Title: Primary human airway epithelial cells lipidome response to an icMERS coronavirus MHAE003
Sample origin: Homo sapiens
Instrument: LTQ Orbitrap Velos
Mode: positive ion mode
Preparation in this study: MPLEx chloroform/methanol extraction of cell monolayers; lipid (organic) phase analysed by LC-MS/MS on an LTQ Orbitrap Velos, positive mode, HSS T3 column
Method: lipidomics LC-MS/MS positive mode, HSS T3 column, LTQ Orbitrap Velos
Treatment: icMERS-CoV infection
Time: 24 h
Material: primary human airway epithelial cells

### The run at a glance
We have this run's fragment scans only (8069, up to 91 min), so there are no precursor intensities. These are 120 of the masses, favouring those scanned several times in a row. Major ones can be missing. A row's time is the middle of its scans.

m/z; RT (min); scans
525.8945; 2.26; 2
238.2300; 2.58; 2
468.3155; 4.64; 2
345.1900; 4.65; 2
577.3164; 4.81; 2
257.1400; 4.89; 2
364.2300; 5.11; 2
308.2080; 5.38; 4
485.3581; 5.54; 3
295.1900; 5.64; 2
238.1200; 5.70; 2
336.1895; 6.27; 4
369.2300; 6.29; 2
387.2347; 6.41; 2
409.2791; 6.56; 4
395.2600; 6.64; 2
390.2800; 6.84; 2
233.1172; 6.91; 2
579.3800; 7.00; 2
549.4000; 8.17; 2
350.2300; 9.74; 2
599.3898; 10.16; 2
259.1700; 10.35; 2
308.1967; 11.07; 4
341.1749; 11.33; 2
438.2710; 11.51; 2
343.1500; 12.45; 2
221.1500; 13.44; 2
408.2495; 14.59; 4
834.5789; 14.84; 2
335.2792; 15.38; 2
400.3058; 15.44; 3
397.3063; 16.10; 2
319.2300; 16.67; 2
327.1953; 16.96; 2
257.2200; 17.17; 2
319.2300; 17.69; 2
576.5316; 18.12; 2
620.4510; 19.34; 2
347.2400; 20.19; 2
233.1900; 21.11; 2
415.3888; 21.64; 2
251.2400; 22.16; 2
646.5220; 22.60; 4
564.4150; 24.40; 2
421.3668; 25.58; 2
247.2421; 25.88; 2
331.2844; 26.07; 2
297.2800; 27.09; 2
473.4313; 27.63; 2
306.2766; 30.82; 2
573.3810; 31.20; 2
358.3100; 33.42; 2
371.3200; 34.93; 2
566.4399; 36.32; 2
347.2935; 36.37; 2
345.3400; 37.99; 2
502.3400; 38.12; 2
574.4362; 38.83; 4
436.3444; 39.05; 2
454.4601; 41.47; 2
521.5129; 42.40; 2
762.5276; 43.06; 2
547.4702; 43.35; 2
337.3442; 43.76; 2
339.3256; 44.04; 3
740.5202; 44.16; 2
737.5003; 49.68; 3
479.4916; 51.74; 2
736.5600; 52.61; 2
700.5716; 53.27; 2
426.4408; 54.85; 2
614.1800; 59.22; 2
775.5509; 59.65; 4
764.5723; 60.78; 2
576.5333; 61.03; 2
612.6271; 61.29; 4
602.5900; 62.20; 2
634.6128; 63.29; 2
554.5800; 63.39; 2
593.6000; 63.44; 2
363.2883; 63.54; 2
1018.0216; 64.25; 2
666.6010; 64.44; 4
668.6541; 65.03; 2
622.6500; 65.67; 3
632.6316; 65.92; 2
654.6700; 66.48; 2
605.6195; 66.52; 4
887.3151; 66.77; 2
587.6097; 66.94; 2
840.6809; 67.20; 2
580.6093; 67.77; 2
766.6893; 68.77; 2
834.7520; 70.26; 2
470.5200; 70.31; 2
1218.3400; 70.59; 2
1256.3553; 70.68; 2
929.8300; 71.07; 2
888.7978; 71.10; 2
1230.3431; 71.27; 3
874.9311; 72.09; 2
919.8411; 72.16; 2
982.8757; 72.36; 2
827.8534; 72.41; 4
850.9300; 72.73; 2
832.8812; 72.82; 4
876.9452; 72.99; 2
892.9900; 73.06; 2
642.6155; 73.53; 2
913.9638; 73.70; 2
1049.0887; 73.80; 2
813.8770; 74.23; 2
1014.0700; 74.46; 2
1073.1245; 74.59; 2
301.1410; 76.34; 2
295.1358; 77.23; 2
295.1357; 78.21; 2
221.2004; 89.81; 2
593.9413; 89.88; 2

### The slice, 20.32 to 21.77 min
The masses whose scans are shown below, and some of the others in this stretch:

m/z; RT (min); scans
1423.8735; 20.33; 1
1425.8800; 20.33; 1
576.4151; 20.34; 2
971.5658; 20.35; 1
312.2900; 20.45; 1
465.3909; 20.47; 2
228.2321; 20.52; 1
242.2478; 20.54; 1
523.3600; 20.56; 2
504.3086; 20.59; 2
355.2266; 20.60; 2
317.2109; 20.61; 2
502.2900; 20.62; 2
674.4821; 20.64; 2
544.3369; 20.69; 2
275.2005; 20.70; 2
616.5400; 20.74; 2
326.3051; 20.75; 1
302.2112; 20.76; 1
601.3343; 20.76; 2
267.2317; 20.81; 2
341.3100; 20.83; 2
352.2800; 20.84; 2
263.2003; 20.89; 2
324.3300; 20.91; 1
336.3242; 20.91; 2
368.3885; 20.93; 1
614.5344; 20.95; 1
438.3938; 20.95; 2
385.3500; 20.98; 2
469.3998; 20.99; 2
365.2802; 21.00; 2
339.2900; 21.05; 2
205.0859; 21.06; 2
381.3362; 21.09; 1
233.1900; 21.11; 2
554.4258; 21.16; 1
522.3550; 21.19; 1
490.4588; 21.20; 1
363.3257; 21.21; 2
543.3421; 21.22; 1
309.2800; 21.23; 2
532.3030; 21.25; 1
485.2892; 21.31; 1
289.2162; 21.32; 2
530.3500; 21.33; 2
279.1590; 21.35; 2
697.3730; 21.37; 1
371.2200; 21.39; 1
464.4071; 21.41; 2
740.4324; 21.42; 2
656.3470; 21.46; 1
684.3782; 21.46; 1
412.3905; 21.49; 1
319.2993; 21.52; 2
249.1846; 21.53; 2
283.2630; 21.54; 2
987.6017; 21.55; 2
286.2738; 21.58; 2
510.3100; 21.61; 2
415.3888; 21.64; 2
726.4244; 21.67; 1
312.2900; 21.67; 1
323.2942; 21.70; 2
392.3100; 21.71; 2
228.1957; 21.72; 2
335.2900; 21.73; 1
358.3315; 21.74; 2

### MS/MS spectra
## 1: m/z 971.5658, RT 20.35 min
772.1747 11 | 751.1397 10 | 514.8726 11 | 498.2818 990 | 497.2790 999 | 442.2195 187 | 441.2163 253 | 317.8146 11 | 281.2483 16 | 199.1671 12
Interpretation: Best ion formula, uncertain: C56H86NaO8P2+. Another ion of the same compound would help confirm this.

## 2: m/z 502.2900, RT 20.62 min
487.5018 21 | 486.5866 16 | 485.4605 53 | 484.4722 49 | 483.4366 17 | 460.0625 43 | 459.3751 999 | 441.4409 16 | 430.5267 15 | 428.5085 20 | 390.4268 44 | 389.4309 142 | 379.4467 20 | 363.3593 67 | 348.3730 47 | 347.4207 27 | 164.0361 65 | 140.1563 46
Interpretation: Ion formula C23H46NNaO7P+; adduct and structure open. A better scan would help confirm this. Much of the strong signal is not assigned to this ion.

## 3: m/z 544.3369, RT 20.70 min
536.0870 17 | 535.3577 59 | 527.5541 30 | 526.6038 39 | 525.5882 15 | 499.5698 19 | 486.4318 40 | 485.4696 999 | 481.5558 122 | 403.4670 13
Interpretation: Best ion formula, uncertain: C28H51NO7P+. A better scan would help confirm this. Much of the strong signal is not assigned to this ion.

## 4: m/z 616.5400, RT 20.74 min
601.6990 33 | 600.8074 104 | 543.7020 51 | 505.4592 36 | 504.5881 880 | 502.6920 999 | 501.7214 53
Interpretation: Likely inorganic or metal-containing ion. A better scan would help confirm this.

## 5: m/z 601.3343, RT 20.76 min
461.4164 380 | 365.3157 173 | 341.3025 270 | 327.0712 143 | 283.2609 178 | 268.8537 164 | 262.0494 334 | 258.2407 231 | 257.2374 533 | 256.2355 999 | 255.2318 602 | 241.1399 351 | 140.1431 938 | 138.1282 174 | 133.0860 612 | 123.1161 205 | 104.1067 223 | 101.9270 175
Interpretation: Ion formula C27H54O12P+; adduct and structure open. Another ion of the same compound would help confirm this.

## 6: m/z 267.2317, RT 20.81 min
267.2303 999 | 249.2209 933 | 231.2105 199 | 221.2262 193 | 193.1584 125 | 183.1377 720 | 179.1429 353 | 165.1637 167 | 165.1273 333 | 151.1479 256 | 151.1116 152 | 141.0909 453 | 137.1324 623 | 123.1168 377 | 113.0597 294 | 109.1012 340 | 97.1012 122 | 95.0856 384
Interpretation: C17H31O2+; most likely C17H30O2 as [M+H]+. No structure assigned.
Candidates for C17H30O2 [M+H]+, with the chance of each: 4-dodecyl-2-methyl-2H-furan-5-one, CCCCCCCCCCCCC1=CC(C)OC1=O 0.22 | Capensifuranone, CCCC(C)CC(C)CC(C)C1OC(=O)C(C)=C1C 0.07 | 2-heptyl-4-hexyl-2H-furan-5-one, CCCCCCCC1C=C(CCCCCC)C(=O)O1 0.06 | none of these 0.65
Peak formulas, by exact mass: 95.0856: C7H11+ | 97.1012: C7H13+ | 109.1012: C8H13+ | 113.0597: C6H9O2+ | 123.1168: C9H15+ | 137.1324: C10H17+ | 141.0909: C8H13O2+ | 151.1116: C10H15O+ | 151.1479: C11H19+ | 165.1273: C11H17O+ | 165.1637: C12H21+ | 179.1429: C12H19O+ | 183.1377: C11H19O2+ | 193.1584: C13H21O+ | 221.2262: C16H29+ | 231.2105: C17H27+ | 249.2209: C17H29O+ | 267.2303: C17H31O2+ precursor

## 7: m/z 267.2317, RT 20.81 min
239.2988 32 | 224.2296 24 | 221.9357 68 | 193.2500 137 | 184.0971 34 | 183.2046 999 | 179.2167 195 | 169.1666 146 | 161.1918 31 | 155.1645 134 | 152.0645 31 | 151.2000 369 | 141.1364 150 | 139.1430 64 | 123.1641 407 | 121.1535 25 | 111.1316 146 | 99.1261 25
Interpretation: Ion formula C17H31O2+; adduct and structure open. A better scan would help confirm this. Much of the strong signal is not assigned to this ion.

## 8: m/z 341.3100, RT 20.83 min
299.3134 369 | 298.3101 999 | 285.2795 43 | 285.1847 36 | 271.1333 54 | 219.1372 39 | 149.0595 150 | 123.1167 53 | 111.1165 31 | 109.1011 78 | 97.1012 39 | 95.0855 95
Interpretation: Small ions: 123.1167 C9H15+, 109.1011 C8H13+, 95.0855 C7H11+. No formula scored well. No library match.

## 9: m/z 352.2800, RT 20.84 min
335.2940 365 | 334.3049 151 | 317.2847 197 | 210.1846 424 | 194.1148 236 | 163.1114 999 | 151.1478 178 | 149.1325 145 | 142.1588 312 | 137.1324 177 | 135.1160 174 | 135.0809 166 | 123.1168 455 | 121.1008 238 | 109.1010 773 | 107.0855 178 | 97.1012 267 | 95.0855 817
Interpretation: Small ions: 151.1478 C11H19+, 149.1325 C11H17+, 142.1588 C9H20N+, 137.1324 C10H17+, 135.0809 C9H11O+, 123.1168 C9H15+, 121.1008 C9H13+, 109.1010 C8H13+, 107.0855 C8H11+, 97.1012 C7H13+, 95.0855 C7H11+. No formula scored well. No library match.

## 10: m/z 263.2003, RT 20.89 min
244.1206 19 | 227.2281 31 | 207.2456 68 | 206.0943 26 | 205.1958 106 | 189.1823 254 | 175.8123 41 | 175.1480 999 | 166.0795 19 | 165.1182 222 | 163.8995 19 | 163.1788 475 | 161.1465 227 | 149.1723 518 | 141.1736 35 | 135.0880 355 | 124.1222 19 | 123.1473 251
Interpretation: Best ion formula, uncertain: C17H27O2+. Much of the strong signal is not assigned to this ion.

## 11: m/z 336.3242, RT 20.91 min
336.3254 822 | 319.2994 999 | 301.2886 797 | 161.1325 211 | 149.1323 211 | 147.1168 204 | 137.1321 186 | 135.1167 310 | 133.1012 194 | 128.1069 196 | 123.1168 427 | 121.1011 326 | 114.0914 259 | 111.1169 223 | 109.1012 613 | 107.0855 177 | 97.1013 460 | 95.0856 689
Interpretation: A weak lead: FA 22:2 amide, C22H41NO, [M+H]+.
Peak formulas, by exact mass: 95.0856: C7H11+ | 97.1013: C7H13+ | 107.0855: C8H11+ | 109.1012: C8H13+ | 111.1169: C8H15+ | 114.0914: C6H12NO+ | 121.1011: C9H13+ | 123.1168: C9H15+ | 128.1069: C7H14NO+ | 133.1012: C10H13+ | 135.1167: C10H15+ | 137.1321: C10H17+ | 147.1168: C11H15+ | 149.1323: C11H17+ | 161.1325: C12H17+ | 301.2886: C22H37+ | 319.2994: C22H39O+ | 336.3254: C22H42NO+ precursor

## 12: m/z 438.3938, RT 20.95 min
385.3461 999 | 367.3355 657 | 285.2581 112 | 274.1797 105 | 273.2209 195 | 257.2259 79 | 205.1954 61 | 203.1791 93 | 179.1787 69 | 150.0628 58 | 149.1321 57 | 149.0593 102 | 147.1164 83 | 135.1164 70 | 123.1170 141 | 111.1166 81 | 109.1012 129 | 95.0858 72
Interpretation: C27H52NO3+; most likely C27H48O3 as [M+NH4]+. No structure assigned. Likely class: Steroids and steroid derivatives.
Candidates for C27H48O3 [M+NH4]+, with the chance of each: Cholestane-3,5,6-triol, CC(C)CCCC(C)C1CCC2C3CC(O)C4(O)CC(O)CCC4(C)C3CCC12C 0.07 | 5beta-Cholestane-3beta,7alpha,25-triol, CC(CCCC(C)(C)O)C1CCC2C3C(O)CC4CC(O)CCC4(C)C3CCC12C 0.04 | 5beta-cholestane-3alpha,7alpha,12alpha-triol, CC(C)CCCC(C)C1CCC2C3C(O)CC4CC(O)CCC4(C)C3CC(O)C12C 0.04 | none of these 0.85
Peak formulas, by exact mass: 95.0858: C7H11+ | 109.1012: C8H13+ | 111.1166: C8H15+ | 123.1170: C9H15+ | 135.1164: C10H15+ | 147.1164: C11H15+ | 149.0593: C9H9O2+ | 149.1321: C11H17+ | 179.1787: C13H23+ | 203.1791: C15H23+ | 205.1954: C15H25+ | 367.3355: C27H43+ | 385.3461: C27H45O+

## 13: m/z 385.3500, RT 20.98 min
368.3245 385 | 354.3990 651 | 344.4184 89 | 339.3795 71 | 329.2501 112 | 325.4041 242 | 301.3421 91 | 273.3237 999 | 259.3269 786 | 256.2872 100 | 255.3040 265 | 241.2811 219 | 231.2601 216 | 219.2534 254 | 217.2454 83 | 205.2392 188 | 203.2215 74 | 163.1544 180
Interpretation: Neutral losses: NH3 to 368.3245. Small ions: 163.1544 C6H19N4O+. No formula scored well. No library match.

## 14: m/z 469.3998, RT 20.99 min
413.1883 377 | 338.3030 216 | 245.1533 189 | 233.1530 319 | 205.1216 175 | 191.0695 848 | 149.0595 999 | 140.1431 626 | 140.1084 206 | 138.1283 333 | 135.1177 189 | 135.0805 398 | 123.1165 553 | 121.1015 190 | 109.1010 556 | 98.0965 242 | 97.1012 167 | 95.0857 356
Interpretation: Small ions: 140.1431 C9H18N+, 138.1283 C9H16N+, 135.1177 C10H15+, 123.1165 C9H15+, 121.1015 C9H13+, 109.1010 C8H13+, 98.0965 C6H12N+, 97.1012 C7H13+, 95.0857 C7H11+. No formula scored well. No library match.

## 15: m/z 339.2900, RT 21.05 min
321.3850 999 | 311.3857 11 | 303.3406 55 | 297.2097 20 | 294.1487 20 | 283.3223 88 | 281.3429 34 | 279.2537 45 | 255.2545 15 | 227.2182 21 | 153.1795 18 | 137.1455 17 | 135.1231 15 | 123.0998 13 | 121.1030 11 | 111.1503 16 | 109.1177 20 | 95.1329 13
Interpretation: Ion formula C21H39O3+; adduct and structure open. A better scan would help confirm this. Much of the strong signal is not assigned to this ion.

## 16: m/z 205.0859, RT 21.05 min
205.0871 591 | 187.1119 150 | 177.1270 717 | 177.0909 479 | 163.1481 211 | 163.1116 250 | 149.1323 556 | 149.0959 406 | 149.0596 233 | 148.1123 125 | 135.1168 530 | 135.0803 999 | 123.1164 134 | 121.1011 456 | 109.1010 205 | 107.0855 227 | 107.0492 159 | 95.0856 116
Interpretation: Best ion formula, uncertain: C12H13O3+.
Candidates for C12H14O4 [M+H-H2O]+, with the chance of each: 4-(4-ethoxyphenyl)-4-oxobutanoic acid, CCOc1ccc(C(=O)CCC(=O)O)cc1 0.17 | none of these 0.83
Peak formulas, by exact mass: 107.0492: C7H7O+ | 107.0855: C8H11+ | 121.1011: C9H13+ | 135.0803: C9H11O+ | 149.0596: C9H9O2+ | 149.0959: C10H13O+ | 177.0909: C11H13O2+ | 205.0871: C12H13O3+ precursor

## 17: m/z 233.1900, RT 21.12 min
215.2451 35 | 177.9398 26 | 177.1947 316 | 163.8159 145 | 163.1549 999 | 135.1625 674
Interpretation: Best ion formula, uncertain: C16H25O+. A better scan would help confirm this. Much of the strong signal is not assigned to this ion.

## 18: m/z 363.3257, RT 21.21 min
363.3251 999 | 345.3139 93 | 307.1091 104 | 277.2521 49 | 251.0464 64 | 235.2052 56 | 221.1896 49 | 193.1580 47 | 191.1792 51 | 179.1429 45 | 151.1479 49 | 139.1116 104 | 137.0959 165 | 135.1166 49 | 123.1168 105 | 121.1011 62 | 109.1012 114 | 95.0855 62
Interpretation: Best ion formula, uncertain: C24H43O2+.
Peak formulas, by exact mass: 95.0855: C7H11+ | 109.1012: C8H13+ | 121.1011: C9H13+ | 123.1168: C9H15+ | 135.1166: C10H15+ | 137.0959: C9H13O+ | 139.1116: C9H15O+ | 151.1479: C11H19+ | 179.1429: C12H19O+ | 191.1792: C14H23+ | 193.1580: C13H21O+ | 221.1896: C15H25O+ | 235.2052: C16H27O+ | 277.2521: C19H33O+ | 345.3139: C24H41O+ | 363.3251: C24H43O2+ precursor

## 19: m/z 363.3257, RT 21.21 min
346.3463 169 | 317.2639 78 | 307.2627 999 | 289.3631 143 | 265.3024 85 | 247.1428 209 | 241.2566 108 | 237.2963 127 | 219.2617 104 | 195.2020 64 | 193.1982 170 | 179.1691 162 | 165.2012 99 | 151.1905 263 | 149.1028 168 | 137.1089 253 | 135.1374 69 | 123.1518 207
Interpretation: Best ion formula, uncertain: C24H43O2+. Much of the strong signal is not assigned to this ion.

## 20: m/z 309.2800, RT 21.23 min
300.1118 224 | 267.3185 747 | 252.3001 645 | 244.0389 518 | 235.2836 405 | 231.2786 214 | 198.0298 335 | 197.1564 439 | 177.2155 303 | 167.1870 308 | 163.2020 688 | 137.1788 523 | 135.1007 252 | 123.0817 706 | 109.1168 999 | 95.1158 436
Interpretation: Ion formula C20H37O2+; adduct and structure open. A better scan would help confirm this. Much of the strong signal is not assigned to this ion.

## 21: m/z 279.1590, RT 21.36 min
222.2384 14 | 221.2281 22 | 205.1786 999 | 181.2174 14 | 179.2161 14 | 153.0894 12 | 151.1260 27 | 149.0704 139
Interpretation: Ion formula C16H23O4+; adduct and structure open. A better scan would help confirm this. Much of the strong signal is not assigned to this ion.

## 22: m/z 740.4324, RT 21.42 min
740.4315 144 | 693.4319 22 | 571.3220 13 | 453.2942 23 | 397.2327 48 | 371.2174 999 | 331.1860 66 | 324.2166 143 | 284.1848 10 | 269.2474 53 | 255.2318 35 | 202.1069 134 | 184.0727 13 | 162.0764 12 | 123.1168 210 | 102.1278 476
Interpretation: Small ions: 123.1168 C9H15+, 102.1278 C6H16N+. Candidate ion formulas, none certain: C40H63NNaO10+ 0.22. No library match.

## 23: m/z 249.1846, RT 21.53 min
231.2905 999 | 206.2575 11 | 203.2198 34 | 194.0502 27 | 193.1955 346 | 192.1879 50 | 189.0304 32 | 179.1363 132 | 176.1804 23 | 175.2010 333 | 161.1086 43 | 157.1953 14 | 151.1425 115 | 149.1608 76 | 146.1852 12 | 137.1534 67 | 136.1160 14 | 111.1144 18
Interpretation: Ion formula C16H25O2+; adduct and structure open. A better scan would help confirm this. Much of the strong signal is not assigned to this ion.

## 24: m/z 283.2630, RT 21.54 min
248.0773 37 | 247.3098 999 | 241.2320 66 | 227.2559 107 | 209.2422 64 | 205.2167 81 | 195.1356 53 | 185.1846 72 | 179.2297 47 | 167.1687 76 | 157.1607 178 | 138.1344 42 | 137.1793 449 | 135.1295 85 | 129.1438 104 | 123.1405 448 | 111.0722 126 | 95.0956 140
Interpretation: Best ion formula, uncertain: C18H35O2+.

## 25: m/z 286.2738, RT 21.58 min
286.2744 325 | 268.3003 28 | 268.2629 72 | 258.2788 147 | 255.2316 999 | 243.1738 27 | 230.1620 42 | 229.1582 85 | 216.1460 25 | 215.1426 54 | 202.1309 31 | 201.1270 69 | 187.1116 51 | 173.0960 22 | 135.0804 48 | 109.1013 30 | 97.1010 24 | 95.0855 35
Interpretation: C17H36NO2+; most likely C17H35NO2 as [M+H]+. No structure assigned. Likely class: Fatty Acyls.
Candidates for C17H35NO2 [M+H]+, with the chance of each: N-(2-hydroxyethyl)-N-methyltetradecanamide, CCCCCCCCCCCCCC(=O)N(C)CCO 0.32 | 2-(methylamino)ethyl tetradecanoate, CCCCCCCCCCCCCC(=O)OCCNC 0.05 | 2-aminoethyl pentadecanoate, CCCCCCCCCCCCCCC(=O)OCCN 0.03 | none of these 0.60
Peak formulas, by exact mass: 255.2316: C16H31O2+ | 258.2788: C16H36NO+ | 268.2629: C17H34NO+ | 286.2744: C17H36NO2+ precursor

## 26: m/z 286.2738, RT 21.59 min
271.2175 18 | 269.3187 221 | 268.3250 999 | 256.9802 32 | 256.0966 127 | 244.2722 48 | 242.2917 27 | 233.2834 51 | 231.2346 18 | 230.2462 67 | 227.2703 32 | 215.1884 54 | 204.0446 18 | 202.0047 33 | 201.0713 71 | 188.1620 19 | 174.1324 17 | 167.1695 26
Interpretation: Best ion formula, uncertain: C17H36NO2+.

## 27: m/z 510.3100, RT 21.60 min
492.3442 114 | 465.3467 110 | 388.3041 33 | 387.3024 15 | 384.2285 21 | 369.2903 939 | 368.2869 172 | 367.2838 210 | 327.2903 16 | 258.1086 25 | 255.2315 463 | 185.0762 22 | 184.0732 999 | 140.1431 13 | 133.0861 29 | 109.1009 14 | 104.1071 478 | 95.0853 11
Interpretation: Neutral losses: C2H8NO4P to 369.2903. Small ions: 104.1071 C5H14NO+. No formula scored well. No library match.

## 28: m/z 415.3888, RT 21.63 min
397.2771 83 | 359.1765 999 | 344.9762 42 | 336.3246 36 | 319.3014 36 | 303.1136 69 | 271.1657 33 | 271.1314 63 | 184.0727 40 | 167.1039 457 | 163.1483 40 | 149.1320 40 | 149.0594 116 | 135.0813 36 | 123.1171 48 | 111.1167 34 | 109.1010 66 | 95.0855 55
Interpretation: Small ions: 109.1010 C8H13+, 95.0855 C7H11+. No formula scored well. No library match.

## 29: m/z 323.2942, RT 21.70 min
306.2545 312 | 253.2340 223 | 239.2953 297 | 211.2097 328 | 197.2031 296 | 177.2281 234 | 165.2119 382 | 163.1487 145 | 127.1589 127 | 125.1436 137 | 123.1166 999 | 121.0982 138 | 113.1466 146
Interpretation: Best ion formula, uncertain: C21H39O2+.

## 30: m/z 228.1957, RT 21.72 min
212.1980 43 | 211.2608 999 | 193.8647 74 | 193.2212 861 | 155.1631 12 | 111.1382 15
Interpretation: Ion formula C13H26NO2+; adduct and structure open. Much of the strong signal is not assigned to this ion.

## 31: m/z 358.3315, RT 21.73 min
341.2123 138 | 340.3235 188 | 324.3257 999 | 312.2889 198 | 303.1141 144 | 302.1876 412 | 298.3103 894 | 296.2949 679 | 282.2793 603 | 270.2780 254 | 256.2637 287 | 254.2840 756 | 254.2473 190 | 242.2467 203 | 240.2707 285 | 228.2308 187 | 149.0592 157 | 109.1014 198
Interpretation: Best ion formula, uncertain: C21H44NO3+.
Peak formulas, by exact mass: 109.1014: C8H13+ | 228.2308: C14H30NO+ | 242.2467: C15H32NO+ | 254.2473: C16H32NO+ | 254.2840: C17H36N+ | 256.2637: C16H34NO+ | 270.2780: C17H36NO+ | 282.2793: C18H36NO+ | 296.2949: C19H38NO+ | 298.3103: C19H40NO+ | 312.2889: C19H38NO2+

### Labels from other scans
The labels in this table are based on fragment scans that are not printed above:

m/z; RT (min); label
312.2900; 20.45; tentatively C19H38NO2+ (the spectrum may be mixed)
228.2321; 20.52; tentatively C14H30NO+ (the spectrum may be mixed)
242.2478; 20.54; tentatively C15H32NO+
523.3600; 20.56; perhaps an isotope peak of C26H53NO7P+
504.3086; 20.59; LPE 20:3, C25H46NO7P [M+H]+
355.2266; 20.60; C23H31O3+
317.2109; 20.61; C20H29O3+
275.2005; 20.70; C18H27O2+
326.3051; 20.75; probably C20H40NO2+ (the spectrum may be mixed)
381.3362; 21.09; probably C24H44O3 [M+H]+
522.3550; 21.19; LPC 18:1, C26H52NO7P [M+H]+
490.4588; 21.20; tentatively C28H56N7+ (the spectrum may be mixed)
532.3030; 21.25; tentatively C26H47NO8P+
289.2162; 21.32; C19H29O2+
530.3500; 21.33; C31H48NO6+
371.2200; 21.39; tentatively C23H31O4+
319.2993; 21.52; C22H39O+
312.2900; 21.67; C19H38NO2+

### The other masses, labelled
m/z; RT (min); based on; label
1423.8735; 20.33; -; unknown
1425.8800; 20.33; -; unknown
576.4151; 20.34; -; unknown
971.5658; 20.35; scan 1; tentatively C56H86NaO8P2+
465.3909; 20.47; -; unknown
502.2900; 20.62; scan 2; probably C23H46NNaO7P+ (the spectrum may be mixed)
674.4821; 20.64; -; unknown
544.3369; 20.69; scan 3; tentatively C28H51NO7P+ (the spectrum may be mixed)
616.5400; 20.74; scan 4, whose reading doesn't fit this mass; unknown
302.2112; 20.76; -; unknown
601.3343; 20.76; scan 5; probably C27H54O12P+
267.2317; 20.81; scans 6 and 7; probably C17H30O2 [M+H]+
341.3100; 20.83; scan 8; unknown
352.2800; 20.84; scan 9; unknown
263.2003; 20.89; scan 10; tentatively C17H27O2+ (the spectrum may be mixed)
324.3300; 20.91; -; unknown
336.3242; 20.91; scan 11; tentatively FA 22:2 amide, C22H41NO [M+H]+, usually a lab contaminant
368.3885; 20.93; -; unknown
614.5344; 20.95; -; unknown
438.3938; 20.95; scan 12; probably C27H48O3 [M+NH4]+
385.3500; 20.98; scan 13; unknown
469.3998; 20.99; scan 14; unknown
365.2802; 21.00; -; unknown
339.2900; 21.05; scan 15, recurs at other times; probably C21H39O3+ (the spectrum may be mixed) (perhaps background, or a peak's tail)
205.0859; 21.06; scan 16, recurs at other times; tentatively C12H13O3+ (perhaps background, or a peak's tail)
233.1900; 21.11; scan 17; tentatively C16H25O+ (the spectrum may be mixed)
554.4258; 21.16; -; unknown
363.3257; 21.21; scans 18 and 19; tentatively C24H43O2+
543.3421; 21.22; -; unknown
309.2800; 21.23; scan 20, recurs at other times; probably C20H37O2+ (the spectrum may be mixed) (perhaps background, or a peak's tail)
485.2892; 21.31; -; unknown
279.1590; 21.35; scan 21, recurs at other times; probably C16H23O4+ (the spectrum may be mixed) (perhaps background, or a peak's tail)
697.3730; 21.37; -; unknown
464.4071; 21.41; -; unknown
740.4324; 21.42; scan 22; unknown
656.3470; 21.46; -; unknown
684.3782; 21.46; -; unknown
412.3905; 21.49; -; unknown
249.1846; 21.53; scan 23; probably C16H25O2+ (the spectrum may be mixed)
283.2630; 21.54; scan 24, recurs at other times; tentatively C18H35O2+ (perhaps background, or a peak's tail)
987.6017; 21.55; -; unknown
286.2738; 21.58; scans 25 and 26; probably C17H35NO2 [M+H]+
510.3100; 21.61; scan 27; unknown
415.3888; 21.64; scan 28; unknown
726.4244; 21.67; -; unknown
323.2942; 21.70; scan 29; tentatively C21H39O2+
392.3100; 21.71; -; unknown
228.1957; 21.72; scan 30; probably C13H26NO2+ (the spectrum may be mixed)
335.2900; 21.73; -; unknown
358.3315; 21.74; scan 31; tentatively C21H44NO3+